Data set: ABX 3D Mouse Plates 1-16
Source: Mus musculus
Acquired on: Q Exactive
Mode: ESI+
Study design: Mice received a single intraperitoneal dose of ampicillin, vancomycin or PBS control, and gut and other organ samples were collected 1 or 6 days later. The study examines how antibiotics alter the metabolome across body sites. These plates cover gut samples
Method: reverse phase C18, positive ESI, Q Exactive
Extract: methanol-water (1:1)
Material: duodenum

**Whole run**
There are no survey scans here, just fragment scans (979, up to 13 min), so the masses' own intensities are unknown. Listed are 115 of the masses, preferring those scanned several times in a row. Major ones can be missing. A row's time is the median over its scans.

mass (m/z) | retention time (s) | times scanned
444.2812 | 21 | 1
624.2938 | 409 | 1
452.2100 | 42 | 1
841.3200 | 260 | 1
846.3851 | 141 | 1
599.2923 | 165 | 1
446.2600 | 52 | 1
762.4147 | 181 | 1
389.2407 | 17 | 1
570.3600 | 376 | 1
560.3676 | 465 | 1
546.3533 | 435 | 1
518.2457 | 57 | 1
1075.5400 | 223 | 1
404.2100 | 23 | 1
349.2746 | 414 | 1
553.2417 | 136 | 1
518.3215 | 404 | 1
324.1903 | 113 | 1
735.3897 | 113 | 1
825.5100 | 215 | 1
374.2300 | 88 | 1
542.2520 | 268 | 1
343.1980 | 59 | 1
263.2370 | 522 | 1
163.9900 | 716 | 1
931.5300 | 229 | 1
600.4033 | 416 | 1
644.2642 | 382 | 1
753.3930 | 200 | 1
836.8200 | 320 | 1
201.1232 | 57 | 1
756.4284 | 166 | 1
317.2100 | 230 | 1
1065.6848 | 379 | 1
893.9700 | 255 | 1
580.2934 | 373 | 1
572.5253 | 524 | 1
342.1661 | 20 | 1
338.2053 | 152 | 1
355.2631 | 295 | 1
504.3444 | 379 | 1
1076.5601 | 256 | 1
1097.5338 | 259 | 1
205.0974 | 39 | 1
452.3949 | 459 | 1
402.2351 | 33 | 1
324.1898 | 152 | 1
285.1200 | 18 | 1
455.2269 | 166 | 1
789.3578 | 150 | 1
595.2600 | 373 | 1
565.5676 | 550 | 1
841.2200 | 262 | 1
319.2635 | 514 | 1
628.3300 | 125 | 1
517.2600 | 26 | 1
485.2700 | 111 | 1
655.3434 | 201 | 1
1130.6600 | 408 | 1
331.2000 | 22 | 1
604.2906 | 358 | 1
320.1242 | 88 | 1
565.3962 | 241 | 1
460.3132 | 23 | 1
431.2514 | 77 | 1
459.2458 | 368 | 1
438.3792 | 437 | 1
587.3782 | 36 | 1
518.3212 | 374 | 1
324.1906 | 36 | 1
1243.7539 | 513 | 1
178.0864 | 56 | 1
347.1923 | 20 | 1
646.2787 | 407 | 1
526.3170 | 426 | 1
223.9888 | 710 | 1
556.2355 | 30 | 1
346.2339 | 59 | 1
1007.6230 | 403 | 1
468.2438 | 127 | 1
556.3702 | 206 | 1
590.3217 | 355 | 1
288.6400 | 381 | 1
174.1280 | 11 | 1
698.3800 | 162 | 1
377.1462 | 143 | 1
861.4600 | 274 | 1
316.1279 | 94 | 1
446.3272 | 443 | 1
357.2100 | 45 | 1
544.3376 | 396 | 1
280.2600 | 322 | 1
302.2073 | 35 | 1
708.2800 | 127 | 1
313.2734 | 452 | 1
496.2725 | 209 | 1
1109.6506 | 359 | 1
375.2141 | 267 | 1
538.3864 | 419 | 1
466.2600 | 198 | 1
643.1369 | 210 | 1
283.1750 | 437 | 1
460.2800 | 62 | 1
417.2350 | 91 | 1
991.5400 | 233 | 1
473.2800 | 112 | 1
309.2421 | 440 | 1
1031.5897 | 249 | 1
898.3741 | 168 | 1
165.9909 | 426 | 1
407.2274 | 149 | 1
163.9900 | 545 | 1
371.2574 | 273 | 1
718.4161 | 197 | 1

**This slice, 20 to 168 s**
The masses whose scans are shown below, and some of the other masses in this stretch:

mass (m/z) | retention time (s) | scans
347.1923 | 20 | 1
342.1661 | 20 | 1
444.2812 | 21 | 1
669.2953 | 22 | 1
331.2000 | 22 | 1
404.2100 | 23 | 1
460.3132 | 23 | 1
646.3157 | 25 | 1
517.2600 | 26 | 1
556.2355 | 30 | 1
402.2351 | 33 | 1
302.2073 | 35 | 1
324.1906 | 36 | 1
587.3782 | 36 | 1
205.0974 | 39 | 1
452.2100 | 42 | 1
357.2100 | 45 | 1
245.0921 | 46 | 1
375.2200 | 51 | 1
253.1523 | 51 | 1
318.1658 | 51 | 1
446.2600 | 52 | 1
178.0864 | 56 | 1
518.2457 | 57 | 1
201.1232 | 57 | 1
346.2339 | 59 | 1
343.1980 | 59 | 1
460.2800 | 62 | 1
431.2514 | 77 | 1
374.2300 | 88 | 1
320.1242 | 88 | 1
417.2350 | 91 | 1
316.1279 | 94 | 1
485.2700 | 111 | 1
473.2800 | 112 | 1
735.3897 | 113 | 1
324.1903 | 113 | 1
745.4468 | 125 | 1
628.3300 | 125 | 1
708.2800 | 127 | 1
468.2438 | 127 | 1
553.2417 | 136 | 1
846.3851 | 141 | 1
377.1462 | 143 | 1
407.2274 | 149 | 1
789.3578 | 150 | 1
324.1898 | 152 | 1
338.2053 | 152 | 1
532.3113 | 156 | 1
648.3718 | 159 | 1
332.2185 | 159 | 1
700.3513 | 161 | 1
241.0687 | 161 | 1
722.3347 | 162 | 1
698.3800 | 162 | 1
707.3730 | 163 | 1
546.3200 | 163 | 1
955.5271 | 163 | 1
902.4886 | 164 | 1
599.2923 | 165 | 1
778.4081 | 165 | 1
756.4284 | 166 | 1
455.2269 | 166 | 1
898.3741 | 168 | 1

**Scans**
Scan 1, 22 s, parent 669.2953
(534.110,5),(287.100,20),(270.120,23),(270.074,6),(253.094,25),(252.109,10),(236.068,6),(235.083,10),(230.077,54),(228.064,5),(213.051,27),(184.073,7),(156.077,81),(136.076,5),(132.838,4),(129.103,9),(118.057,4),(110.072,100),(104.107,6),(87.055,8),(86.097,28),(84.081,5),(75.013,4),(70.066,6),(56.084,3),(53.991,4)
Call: Likely formula C26H40N10O11 ([M+H]+, ion C26H41N10O11+). (p = 0.98). Likely class: Polypeptides.
Annotated peaks: 70.066 C4H8N+; 84.081 C5H10N+; 86.097 C5H12N+; 87.055 C3H7N2O+; 104.107 C5H14NO+; 110.072 C5H8N3+; 136.076 C8H10NO+; 156.077 C6H10N3O2+; 213.051 C8H9N2O5+; 228.064 C9H6N7O+; 230.077 C8H12N3O5+; 235.083 C10H11N4O3+; 236.068 C11H6N7+; 252.109 C10H14N5O3+; 270.074 C11H8N7O2+

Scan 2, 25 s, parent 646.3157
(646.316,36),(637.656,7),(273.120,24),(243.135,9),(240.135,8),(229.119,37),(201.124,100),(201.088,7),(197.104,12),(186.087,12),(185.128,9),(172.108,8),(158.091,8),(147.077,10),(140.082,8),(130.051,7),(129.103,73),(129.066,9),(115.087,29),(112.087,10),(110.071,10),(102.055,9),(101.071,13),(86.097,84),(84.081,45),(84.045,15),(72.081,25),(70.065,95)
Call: Low-mass fragments fit 172.108 C7H14N3O2+, 140.082 C6H10N3O+, 129.066 C5H9N2O2+, 115.087 C5H11N2O+, 112.087 C5H10N3+, 110.071 C5H8N3+, 102.055 C4H8NO2+, 101.071 C4H9N2O+, 86.097 C5H12N+, 84.081 C5H10N+, 84.045 C4H6NO+, 72.081 C4H10N+, 70.065 C4H8N+. Often a marker: 86.097 (leucine or isoleucine immonium), 84.081 (lysine or pipecolate immonium), 70.065 (proline immonium); isomers are possible. Ranked ion formulas (unconfirmed): C24H48N5O15+, score 0.18. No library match.

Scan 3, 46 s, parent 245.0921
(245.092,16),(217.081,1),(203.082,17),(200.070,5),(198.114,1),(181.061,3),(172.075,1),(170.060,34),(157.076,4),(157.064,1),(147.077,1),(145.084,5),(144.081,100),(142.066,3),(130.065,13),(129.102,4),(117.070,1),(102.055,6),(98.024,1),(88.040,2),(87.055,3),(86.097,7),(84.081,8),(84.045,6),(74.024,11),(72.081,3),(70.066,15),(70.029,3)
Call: Ion formula C13H13N2O3+; adduct and structure open. Another ion of the same compound would help confirm this. (p = 0.97).
Annotated peaks: 70.066 C4H8N+ loss of C9H5NO3; 74.024 C2H4NO2+ loss of C11H9NO; 84.045 C4H6NO+ loss of C9H7NO2; 102.055 C4H8NO2+ loss of C9H5NO; 130.065 C9H8N+ loss of C4H5NO3; 144.081 C10H10N+ loss of C3H3NO3; 157.076 C10H9N2+ loss of C3H4O3; 170.060 C11H8NO+ loss of C2H5NO2; 200.070 C12H10NO2+ loss of CH3NO; 203.082 C11H11N2O2+ loss of C2H2O; 245.092 C13H13N2O3+ precursor

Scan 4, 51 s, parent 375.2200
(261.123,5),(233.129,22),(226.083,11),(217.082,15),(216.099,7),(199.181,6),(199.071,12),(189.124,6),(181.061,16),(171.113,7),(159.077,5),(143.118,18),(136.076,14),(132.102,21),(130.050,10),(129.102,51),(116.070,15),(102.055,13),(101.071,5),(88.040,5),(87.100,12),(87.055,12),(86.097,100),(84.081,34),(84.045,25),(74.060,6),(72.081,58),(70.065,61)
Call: Low-mass fragments fit 171.113 C8H15N2O2+, 143.118 C7H15N2O+, 136.076 C8H10NO+, 132.102 C6H14NO2+, 130.050 C5H8NO3+, 116.070 C5H10NO2+, 102.055 C4H8NO2+, 101.071 C4H9N2O+, 88.040 C3H6NO2+, 87.055 C3H7N2O+, 86.097 C5H12N+, 84.081 C5H10N+, 84.045 C4H6NO+, 74.060 C3H8NO+, 72.081 C4H10N+, 70.065 C4H8N+. Often a marker: 86.097 (leucine or isoleucine immonium), 84.081 (lysine or pipecolate immonium), 84.045 (glutamate or glutamine fragment); isomers are possible. Formula: undetermined. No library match.

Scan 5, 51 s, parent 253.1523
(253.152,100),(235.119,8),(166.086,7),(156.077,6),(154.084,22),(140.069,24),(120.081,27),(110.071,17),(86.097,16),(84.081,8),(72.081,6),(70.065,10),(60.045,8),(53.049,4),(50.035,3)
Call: Likely formula C11H22N2O3 ([M+Na]+, ion C11H22N2NaO3+). (p = 0.88). Likely class: Carboxylic acids and derivatives.
Annotated peaks: 60.045 C2H6NO+ loss of C9H16NNaO2; 70.065 C4H8N+ loss of C7H14NNaO3; 72.081 C4H10N+ loss of C7H12NNaO3; 84.081 C5H10N+ loss of C6H12NNaO3; 86.097 C5H12N+ loss of C6H10NNaO3; 120.081 C8H10N+; 140.069 C5H11NNaO2+ loss of C6H11NO; 154.084 C6H13NNaO2+ loss of C5H9NO; 166.086 C9H12NO2+; 253.152 C11H22N2NaO3+ precursor

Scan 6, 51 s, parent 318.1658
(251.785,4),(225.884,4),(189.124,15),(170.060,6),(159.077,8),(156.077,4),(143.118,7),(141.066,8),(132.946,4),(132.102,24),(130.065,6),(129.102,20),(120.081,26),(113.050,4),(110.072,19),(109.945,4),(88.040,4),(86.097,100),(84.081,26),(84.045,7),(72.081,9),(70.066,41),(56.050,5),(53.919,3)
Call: Likely formula C13H23N3O6 ([M+H]+, ion C13H24N3O6+). This scan alone may not settle the call. (p = 0.78).
Annotated peaks: 56.050 C3H6N+; 70.066 C4H8N+; 72.081 C4H10N+; 84.045 C4H6NO+; 84.081 C5H10N+; 86.097 C5H12N+; 88.040 C3H6NO2+; 110.072 C5H8N3+; 120.081 C8H10N+ loss of C5H14N2O6; 130.065 C9H8N+; 132.102 C6H14NO2+ loss of C7H10N2O4; 141.066 C6H9N2O2+ loss of C7H15NO4; 143.118 C7H15N2O+ loss of C6H9NO5; 156.077 C6H10N3O2+ loss of C7H14O4; 159.077 C6H11N2O3+ loss of C7H13NO3; 170.060 C11H8NO+; 189.124 C8H17N2O3+ loss of C5H7NO3

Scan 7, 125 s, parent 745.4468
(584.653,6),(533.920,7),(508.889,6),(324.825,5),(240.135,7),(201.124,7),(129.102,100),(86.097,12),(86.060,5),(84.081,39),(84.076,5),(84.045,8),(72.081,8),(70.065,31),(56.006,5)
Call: Low-mass fragments fit 86.097 C5H12N+, 84.081 C5H10N+, 84.045 C4H6NO+, 72.081 C4H10N+, 70.065 C4H8N+. Often a marker: 84.081 (lysine or pipecolate immonium), 70.065 (proline immonium); isomers are possible. Formula: undetermined. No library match.

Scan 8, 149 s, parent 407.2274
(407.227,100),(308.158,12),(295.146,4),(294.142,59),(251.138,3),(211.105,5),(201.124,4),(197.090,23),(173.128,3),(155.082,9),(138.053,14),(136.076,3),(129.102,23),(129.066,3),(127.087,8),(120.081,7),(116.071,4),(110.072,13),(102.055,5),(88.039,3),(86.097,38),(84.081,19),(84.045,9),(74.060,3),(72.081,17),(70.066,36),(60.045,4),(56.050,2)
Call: Likely formula C18H32N4O5 ([M+Na]+, ion C18H32N4NaO5+). (p = 0.97).
Annotated peaks: 60.045 C2H6NO+; 70.066 C4H8N+; 72.081 C4H10N+; 74.060 C3H8NO+; 84.045 C4H6NO+; 84.081 C5H10N+; 86.097 C5H12N+; 88.039 C3H6NO2+; 102.055 C4H8NO2+; 110.072 C5H8N3+; 116.071 C5H10NO2+; 120.081 C8H10N+; 127.087 C6H11N2O+; 129.066 C5H9N2O2+; 136.076 C8H10NO+; 138.053 C5H9NNaO2+; 155.082 C7H11N2O2+; 173.128 C8H17N2O2+; 197.090 C7H14N2NaO3+; 201.124 C9H17N2O3+; 211.105 C8H16N2NaO3+ loss of C10H16N2O2; 251.138 C11H20N2NaO3+ loss of C7H12N2O2; 294.142 C12H21N3NaO4+ loss of C6H11NO; 308.158 C13H23N3NaO4+ loss of C5H9NO; 407.227 C18H32N4NaO5+ precursor

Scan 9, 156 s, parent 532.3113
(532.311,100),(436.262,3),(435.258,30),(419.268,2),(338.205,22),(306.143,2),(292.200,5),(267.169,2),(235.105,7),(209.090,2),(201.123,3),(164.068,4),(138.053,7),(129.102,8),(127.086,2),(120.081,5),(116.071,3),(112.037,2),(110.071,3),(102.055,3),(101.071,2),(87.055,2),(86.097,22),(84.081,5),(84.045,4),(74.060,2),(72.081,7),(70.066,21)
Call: Likely formula C25H43N5O6 ([M+Na]+, ion C25H43N5NaO6+). (p = 0.99).
Annotated peaks: 70.066 C4H8N+; 72.081 C4H10N+; 74.060 C3H8NO+; 84.045 C4H6NO+; 84.081 C5H10N+; 86.097 C5H12N+; 87.055 C3H7N2O+; 101.071 C4H9N2O+; 102.055 C4H8NO2+; 110.071 C5H8N3+; 112.037 C3H7NNaO2+; 116.071 C5H10NO2+; 120.081 C8H10N+; 127.086 C6H11N2O+; 138.053 C5H9NNaO2+; 164.068 C7H11NNaO2+; 201.123 C9H17N2O3+; 209.090 C8H14N2NaO3+; 235.105 C10H16N2NaO3+; 267.169 C12H24N2NaO3+; 292.200 C14H27N3NaO2+; 306.143 C13H21N3NaO4+; 338.205 C15H29N3NaO4+ loss of C10H14N2O2; 435.258 C20H36N4NaO5+ loss of C5H7NO; 532.311 C25H43N5NaO6+ precursor

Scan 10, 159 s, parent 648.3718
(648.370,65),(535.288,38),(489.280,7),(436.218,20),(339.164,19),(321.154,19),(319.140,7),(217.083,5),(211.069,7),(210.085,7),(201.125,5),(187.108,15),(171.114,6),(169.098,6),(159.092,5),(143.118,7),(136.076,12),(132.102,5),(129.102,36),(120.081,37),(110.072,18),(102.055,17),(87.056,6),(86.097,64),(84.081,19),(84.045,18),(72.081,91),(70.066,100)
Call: Tentative composition C29H51N7NaO8+. Another ion of the same compound would help confirm this. (p = 0.72).
Annotated peaks: 70.066 C4H8N+; 72.081 C4H10N+; 84.045 C4H6NO+; 84.081 C5H10N+; 86.097 C5H12N+; 87.056 C3H7N2O+; 102.055 C4H8NO2+; 110.072 C5H8N3+; 120.081 C8H10N+; 132.102 C6H14NO2+; 136.076 C8H10NO+; 143.118 C7H15N2O+; 159.092 C10H11N2+; 169.098 C8H13N2O2+; 187.108 C8H15N2O3+; 201.125 C12H18NaO+; 210.085 C7H13N3NaO3+; 211.069 C7H12N2NaO4+; 319.140 C15H19N4O4+; 339.164 C13H24N4NaO5+; 489.280 C22H38N6NaO5+ loss of C7H13NO3; 648.370 C29H51N7NaO8+ precursor

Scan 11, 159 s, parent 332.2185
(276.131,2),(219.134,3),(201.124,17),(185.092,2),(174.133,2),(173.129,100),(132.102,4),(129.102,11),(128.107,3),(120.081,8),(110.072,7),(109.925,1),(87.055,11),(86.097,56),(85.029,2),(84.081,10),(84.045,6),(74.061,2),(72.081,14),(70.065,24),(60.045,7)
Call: Likely formula C15H29N3O5 ([M+H]+, ion C15H30N3O5+). (p = 0.96). Likely class: Carboxylic acids and derivatives.
Annotated peaks: 60.045 C2H6NO+; 70.065 C4H8N+; 72.081 C4H10N+; 84.045 C4H6NO+; 84.081 C5H10N+; 86.097 C5H12N+; 87.055 C3H7N2O+; 110.072 C5H8N3+; 120.081 C8H10N+; 173.129 C8H17N2O2+ loss of C7H13NO3; 201.124 C9H17N2O3+ loss of C6H13NO2
Possible structures for C15H29N3O5 [M+H]+ (probability): Ser-Ile-Ile, CCC(C)C(NC(=O)C(NC(=O)C(N)CO)C(C)CC)C(=O)O 0.16; Ser-Ile-Leu, CCC(C)C(NC(=O)C(N)CO)C(=O)NC(CC(C)C)C(=O)O 0.10; Ser-Leu-Leu, CC(C)CC(NC(=O)C(CC(C)C)NC(=O)C(N)CO)C(=O)O 0.04; Ser-Leu-Ile, CCC(C)C(NC(=O)C(CC(C)C)NC(=O)C(N)CO)C(=O)O 0.04; other 0.66

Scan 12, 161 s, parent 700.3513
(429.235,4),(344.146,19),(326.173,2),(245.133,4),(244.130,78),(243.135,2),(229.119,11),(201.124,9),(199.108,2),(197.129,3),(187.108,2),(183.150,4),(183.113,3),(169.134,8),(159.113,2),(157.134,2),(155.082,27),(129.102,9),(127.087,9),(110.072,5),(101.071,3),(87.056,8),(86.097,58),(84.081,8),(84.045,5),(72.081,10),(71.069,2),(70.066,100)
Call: Likely formula C30H49N7O12 ([M+H]+, ion C30H50N7O12+). (p = 0.86).
Annotated peaks: 70.066 C4H8N+; 72.081 C4H10N+; 84.045 C4H6NO+; 84.081 C5H10N+; 86.097 C5H12N+; 87.056 C3H7N2O+; 110.072 C5H8N3+; 127.087 C6H11N2O+; 155.082 C7H11N2O2+; 169.134 C9H17N2O+; 183.150 C10H19N2O+; 201.124 C9H17N2O3+; 244.130 C10H18N3O4+

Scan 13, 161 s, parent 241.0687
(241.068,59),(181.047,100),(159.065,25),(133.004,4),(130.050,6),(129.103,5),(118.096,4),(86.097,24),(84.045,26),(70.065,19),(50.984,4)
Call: Losses from the precursor: C2H4O2 to 181.047. Low-mass fragments fit 159.065 C7H11O4+, 130.050 C5H8NO3+, 84.045 C4H6NO+, 70.065 C4H8N+. Often a marker: 84.045 (glutamate or glutamine fragment), 70.065 (proline immonium); isomers are possible. Formula: undetermined. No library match.

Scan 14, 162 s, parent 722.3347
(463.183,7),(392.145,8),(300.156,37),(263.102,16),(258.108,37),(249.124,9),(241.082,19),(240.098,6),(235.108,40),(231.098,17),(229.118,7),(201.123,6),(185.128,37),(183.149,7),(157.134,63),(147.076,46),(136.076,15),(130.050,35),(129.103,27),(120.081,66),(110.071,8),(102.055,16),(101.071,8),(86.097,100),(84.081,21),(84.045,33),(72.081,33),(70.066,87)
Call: Elutes with scan 12, and together they fit one molecule, C30H49N7O12, as [M+H]+ there and [M+Na]+ here. So this ion is probably C30H49N7NaO12+.
Annotated peaks: 70.066 C4H8N+; 72.081 C4H10N+; 84.045 C4H6NO+; 84.081 C5H10N+; 86.097 C5H12N+; 101.071 C4H9N2O+; 102.055 C4H8NO2+; 110.071 C5H8N3+; 120.081 C8H10N+; 130.050 C5H8NO3+; 136.076 C8H10NO+; 147.076 C5H11N2O3+; 157.134 C8H17N2O+; 183.149 C10H19N2O+; 185.128 C9H17N2O2+; 201.123 C9H17N2O3+; 235.108 C12H15N2O3+; 240.098 C10H14N3O4+; 241.082 C10H13N2O5+; 249.124 C13H17N2O3+

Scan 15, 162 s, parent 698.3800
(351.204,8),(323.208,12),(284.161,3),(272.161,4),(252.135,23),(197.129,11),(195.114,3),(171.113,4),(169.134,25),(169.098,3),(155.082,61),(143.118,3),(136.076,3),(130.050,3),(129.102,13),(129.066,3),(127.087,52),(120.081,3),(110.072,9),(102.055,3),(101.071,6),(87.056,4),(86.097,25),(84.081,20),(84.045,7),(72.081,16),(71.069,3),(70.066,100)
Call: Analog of Gplgiagq (CCC(C)C(NC(=O)CNC(=O)C(CC(C)C)NC(=O)C1CCCN1C(=O)CN)C(=O)NC(C)C(=O)NCC(=O)NC(CCC(N)=O)C(=O)O); mass difference -14.0157, -CH2. Ion C30H52N9O10+, neutral C30H51N9O10. The link is tentative.
Annotated peaks: 70.066 C4H8N+; 72.081 C4H10N+; 84.045 C4H6NO+; 84.081 C5H10N+; 86.097 C5H12N+; 127.087 C6H11N2O+; 130.050 C5H8NO3+; 143.118 C7H15N2O+; 155.082 C7H11N2O2+; 169.134 C9H17N2O+

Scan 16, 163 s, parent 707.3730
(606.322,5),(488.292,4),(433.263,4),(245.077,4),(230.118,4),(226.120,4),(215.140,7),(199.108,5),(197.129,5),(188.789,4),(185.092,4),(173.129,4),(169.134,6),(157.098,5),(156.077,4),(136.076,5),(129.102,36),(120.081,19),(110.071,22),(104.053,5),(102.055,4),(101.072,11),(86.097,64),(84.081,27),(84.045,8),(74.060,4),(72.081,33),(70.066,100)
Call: Tentative composition C30H52N8NaO10+. Another ion of the same compound would help confirm this. (p = 0.74).
Annotated peaks: 70.066 C4H8N+; 72.081 C4H10N+; 84.045 C4H6NO+; 84.081 C5H10N+; 86.097 C5H12N+; 101.072 C4H9N2O+; 102.055 C4H8NO2+; 110.071 C5H8N3+; 120.081 C8H10N+; 136.076 C8H10NO+; 157.098 C7H13N2O2+; 169.134 C9H17N2O+; 173.129 C8H17N2O2+; 185.092 C8H13N2O3+; 197.129 C10H17N2O2+; 199.108 C9H15N2O3+; 226.120 C13H17NNaO+; 230.118 C14H16NO2+; 606.322 C26H45N7NaO8+ loss of C4H7NO2

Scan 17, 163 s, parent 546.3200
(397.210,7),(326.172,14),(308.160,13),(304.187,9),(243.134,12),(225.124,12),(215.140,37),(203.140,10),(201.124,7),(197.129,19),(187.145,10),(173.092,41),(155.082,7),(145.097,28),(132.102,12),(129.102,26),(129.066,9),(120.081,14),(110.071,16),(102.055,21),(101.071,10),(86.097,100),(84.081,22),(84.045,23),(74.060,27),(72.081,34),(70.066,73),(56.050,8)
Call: Low-mass fragments fit 173.092 C7H13N2O3+, 155.082 C7H11N2O2+, 145.097 C6H13N2O2+, 132.102 C6H14NO2+, 129.066 C5H9N2O2+, 120.081 C8H10N+, 110.071 C5H8N3+, 102.055 C4H8NO2+, 101.071 C4H9N2O+, 86.097 C5H12N+, 84.081 C5H10N+, 84.045 C4H6NO+, 74.060 C3H8NO+, 72.081 C4H10N+, 70.066 C4H8N+, 56.050 C3H6N+. Often a marker: 110.071 (histidine immonium), 86.097 (leucine or isoleucine immonium), 84.081 (lysine or pipecolate immonium); isomers are possible. Formula: undetermined. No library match.

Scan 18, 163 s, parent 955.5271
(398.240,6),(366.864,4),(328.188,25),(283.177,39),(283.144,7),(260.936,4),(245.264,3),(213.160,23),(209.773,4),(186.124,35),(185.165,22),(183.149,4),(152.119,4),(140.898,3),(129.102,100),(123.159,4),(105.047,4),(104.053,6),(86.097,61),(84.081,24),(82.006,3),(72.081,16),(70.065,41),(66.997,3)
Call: Low-mass fragments fit 86.097 C5H12N+, 84.081 C5H10N+, 72.081 C4H10N+, 70.065 C4H8N+. Often a marker: 86.097 (leucine or isoleucine immonium), 84.081 (lysine or pipecolate immonium), 70.065 (proline immonium); isomers are possible. Formula: undetermined. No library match.

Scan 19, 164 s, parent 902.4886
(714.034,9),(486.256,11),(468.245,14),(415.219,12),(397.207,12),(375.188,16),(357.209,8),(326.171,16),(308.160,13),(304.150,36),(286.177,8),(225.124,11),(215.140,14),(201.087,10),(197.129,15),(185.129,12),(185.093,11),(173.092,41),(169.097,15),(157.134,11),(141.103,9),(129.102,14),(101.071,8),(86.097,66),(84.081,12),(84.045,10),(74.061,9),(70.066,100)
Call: Tentative composition C39H68N9O15+. (p = 0.66).
Annotated peaks: 70.066 C4H8N+; 74.061 C3H8NO+; 84.045 C4H6NO+; 84.081 C5H10N+; 86.097 C5H12N+; 101.071 C4H9N2O+; 141.103 C7H13N2O+; 157.134 C8H17N2O+; 169.097 C8H13N2O2+; 173.092 C7H13N2O3+; 185.093 C8H13N2O3+; 185.129 C9H17N2O2+; 197.129 C10H17N2O2+; 201.087 C8H13N2O4+; 215.140 C10H19N2O3+; 225.124 C11H17N2O3+; 304.150 C12H22N3O6+; 308.160 C15H22N3O4+; 326.171 C15H24N3O5+

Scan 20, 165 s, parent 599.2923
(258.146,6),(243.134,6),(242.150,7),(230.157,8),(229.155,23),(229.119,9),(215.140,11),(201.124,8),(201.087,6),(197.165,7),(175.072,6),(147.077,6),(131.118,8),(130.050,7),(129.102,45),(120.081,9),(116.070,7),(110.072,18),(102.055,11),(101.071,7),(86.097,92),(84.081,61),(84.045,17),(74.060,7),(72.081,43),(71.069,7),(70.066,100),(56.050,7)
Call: Low-mass fragments fit 147.077 C5H11N2O3+, 131.118 C6H15N2O+, 130.050 C5H8NO3+, 120.081 C8H10N+, 116.070 C5H10NO2+, 110.072 C5H8N3+, 102.055 C4H8NO2+, 101.071 C4H9N2O+, 86.097 C5H12N+, 84.081 C5H10N+, 84.045 C4H6NO+, 74.060 C3H8NO+, 72.081 C4H10N+, 70.066 C4H8N+, 56.050 C3H6N+. Often a marker: 110.072 (histidine immonium), 86.097 (leucine or isoleucine immonium), 84.081 (lysine or pipecolate immonium); isomers are possible. Ranked ion formulas (unconfirmed): C27H43N4O11+, score 0.11. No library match.

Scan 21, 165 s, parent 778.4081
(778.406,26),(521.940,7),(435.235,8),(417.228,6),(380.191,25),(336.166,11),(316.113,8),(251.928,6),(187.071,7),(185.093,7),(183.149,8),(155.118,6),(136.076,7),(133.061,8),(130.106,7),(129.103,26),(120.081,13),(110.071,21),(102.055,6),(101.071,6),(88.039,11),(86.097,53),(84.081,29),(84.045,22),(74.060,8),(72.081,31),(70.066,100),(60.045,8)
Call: Low-mass fragments fit 155.118 C8H15N2O+, 136.076 C8H10NO+, 120.081 C8H10N+, 110.071 C5H8N3+, 102.055 C4H8NO2+, 101.071 C4H9N2O+, 88.039 C3H6NO2+, 86.097 C5H12N+, 84.081 C5H10N+, 84.045 C4H6NO+, 74.060 C3H8NO+, 72.081 C4H10N+, 70.066 C4H8N+, 60.045 C2H6NO+. Often a marker: 110.071 (histidine immonium), 86.097 (leucine or isoleucine immonium), 84.081 (lysine or pipecolate immonium); isomers are possible. Formula: undetermined. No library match.

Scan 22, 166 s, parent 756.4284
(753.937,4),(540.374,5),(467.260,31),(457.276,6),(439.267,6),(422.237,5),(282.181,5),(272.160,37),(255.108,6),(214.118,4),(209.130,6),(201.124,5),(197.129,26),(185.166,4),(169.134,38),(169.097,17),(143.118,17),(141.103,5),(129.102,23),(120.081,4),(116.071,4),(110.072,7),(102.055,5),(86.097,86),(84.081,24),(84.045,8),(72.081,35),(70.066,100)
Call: Low-mass fragments fit 169.134 C9H17N2O+, 169.097 C8H13N2O2+, 143.118 C7H15N2O+, 110.072 C5H8N3+, 102.055 C4H8NO2+, 86.097 C5H12N+, 84.081 C5H10N+, 84.045 C4H6NO+, 72.081 C4H10N+, 70.066 C4H8N+. Often a marker: 86.097 (leucine or isoleucine immonium), 84.081 (lysine or pipecolate immonium), 70.066 (proline immonium); isomers are possible. Ranked ion formulas (unconfirmed): C37H62N3O13+, score 0.22. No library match.

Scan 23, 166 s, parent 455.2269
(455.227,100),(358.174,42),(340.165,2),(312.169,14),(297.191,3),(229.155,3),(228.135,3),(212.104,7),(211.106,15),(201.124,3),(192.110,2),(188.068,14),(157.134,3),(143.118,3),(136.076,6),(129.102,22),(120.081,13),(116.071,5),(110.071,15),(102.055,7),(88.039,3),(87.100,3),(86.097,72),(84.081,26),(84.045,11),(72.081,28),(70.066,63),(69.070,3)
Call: Likely formula C22H32N4O5 ([M+Na]+, ion C22H32N4NaO5+). (p = 0.88).
Annotated peaks: 70.066 C4H8N+; 72.081 C4H10N+; 84.045 C4H6NO+; 84.081 C5H10N+; 86.097 C5H12N+; 102.055 C4H8NO2+; 110.071 C5H8N3+; 116.071 C5H10NO2+; 120.081 C8H10N+; 136.076 C8H10NO+; 188.068 C9H11NNaO2+; 211.106 C8H16N2NaO3+; 212.104 C9H14N3O3+; 229.155 C11H21N2O3+; 312.169 C16H23N3NaO2+ loss of C6H9NO3; 358.174 C17H25N3NaO4+ loss of C5H7NO; 455.227 C22H32N4NaO5+ precursor

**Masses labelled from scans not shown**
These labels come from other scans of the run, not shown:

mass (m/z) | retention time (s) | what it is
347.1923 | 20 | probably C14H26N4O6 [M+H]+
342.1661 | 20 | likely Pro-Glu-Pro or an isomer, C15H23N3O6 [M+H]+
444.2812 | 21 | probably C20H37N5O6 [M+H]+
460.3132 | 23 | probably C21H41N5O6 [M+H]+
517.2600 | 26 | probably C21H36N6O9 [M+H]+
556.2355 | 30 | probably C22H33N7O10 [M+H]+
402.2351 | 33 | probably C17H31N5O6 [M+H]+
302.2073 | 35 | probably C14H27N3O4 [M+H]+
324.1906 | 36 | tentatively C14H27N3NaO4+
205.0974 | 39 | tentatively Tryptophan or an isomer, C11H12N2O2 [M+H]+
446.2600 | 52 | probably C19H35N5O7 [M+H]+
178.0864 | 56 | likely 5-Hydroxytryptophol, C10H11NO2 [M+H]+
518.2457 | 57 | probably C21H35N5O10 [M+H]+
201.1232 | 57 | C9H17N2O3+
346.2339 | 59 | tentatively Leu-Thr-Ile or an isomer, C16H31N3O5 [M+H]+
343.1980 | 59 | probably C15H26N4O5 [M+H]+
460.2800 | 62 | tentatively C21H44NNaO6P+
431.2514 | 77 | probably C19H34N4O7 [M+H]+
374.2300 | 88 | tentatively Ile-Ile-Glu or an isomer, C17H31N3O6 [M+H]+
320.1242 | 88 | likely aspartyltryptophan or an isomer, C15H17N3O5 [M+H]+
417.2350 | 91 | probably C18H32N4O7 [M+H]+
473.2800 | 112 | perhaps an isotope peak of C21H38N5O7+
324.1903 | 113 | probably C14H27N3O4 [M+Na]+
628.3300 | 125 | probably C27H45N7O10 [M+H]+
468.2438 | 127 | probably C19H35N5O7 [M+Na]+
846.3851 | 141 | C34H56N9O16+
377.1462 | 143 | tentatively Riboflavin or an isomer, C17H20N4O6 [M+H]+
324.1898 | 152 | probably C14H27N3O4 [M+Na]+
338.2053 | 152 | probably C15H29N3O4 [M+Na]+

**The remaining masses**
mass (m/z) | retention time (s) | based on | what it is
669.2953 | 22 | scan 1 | probably C26H40N10O11 [M+H]+
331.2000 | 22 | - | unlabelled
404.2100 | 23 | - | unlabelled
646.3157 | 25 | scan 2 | unlabelled
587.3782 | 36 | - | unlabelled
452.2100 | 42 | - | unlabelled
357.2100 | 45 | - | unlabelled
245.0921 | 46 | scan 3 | probably C13H13N2O3+
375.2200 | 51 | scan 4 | unlabelled
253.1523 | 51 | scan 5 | probably C11H22N2O3 [M+Na]+
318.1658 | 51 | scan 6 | probably C13H23N3O6 [M+H]+
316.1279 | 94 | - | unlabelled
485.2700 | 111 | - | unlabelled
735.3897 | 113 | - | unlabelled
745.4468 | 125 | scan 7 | unlabelled
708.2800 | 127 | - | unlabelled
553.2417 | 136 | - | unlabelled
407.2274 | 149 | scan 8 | probably C18H32N4O5 [M+Na]+
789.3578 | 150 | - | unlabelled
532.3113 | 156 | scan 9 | probably C25H43N5O6 [M+Na]+
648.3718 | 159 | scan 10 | tentatively C29H51N7NaO8+
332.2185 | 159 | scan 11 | probably C15H29N3O5 [M+H]+
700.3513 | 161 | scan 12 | probably C30H49N7O12 [M+H]+
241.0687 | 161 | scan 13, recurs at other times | unlabelled (perhaps background, or a peak's tail)
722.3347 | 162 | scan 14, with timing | probably [M+Na]+ of the molecule that gives 700.3513 (C30H49N7O12)
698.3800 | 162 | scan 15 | C30H52N9O10+
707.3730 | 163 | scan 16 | tentatively C30H52N8NaO10+
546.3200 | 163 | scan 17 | unlabelled
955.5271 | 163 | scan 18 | unlabelled
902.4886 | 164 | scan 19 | tentatively C39H68N9O15+
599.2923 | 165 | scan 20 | unlabelled
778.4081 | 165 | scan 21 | unlabelled
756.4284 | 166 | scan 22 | unlabelled
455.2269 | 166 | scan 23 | probably C22H32N4O5 [M+Na]+
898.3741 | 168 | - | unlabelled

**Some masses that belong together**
- At 161 s, 2 masses probably come from one molecule, C30H49N7O12: 700.3513 [M+H]+ and 722.3347 [M+Na]+.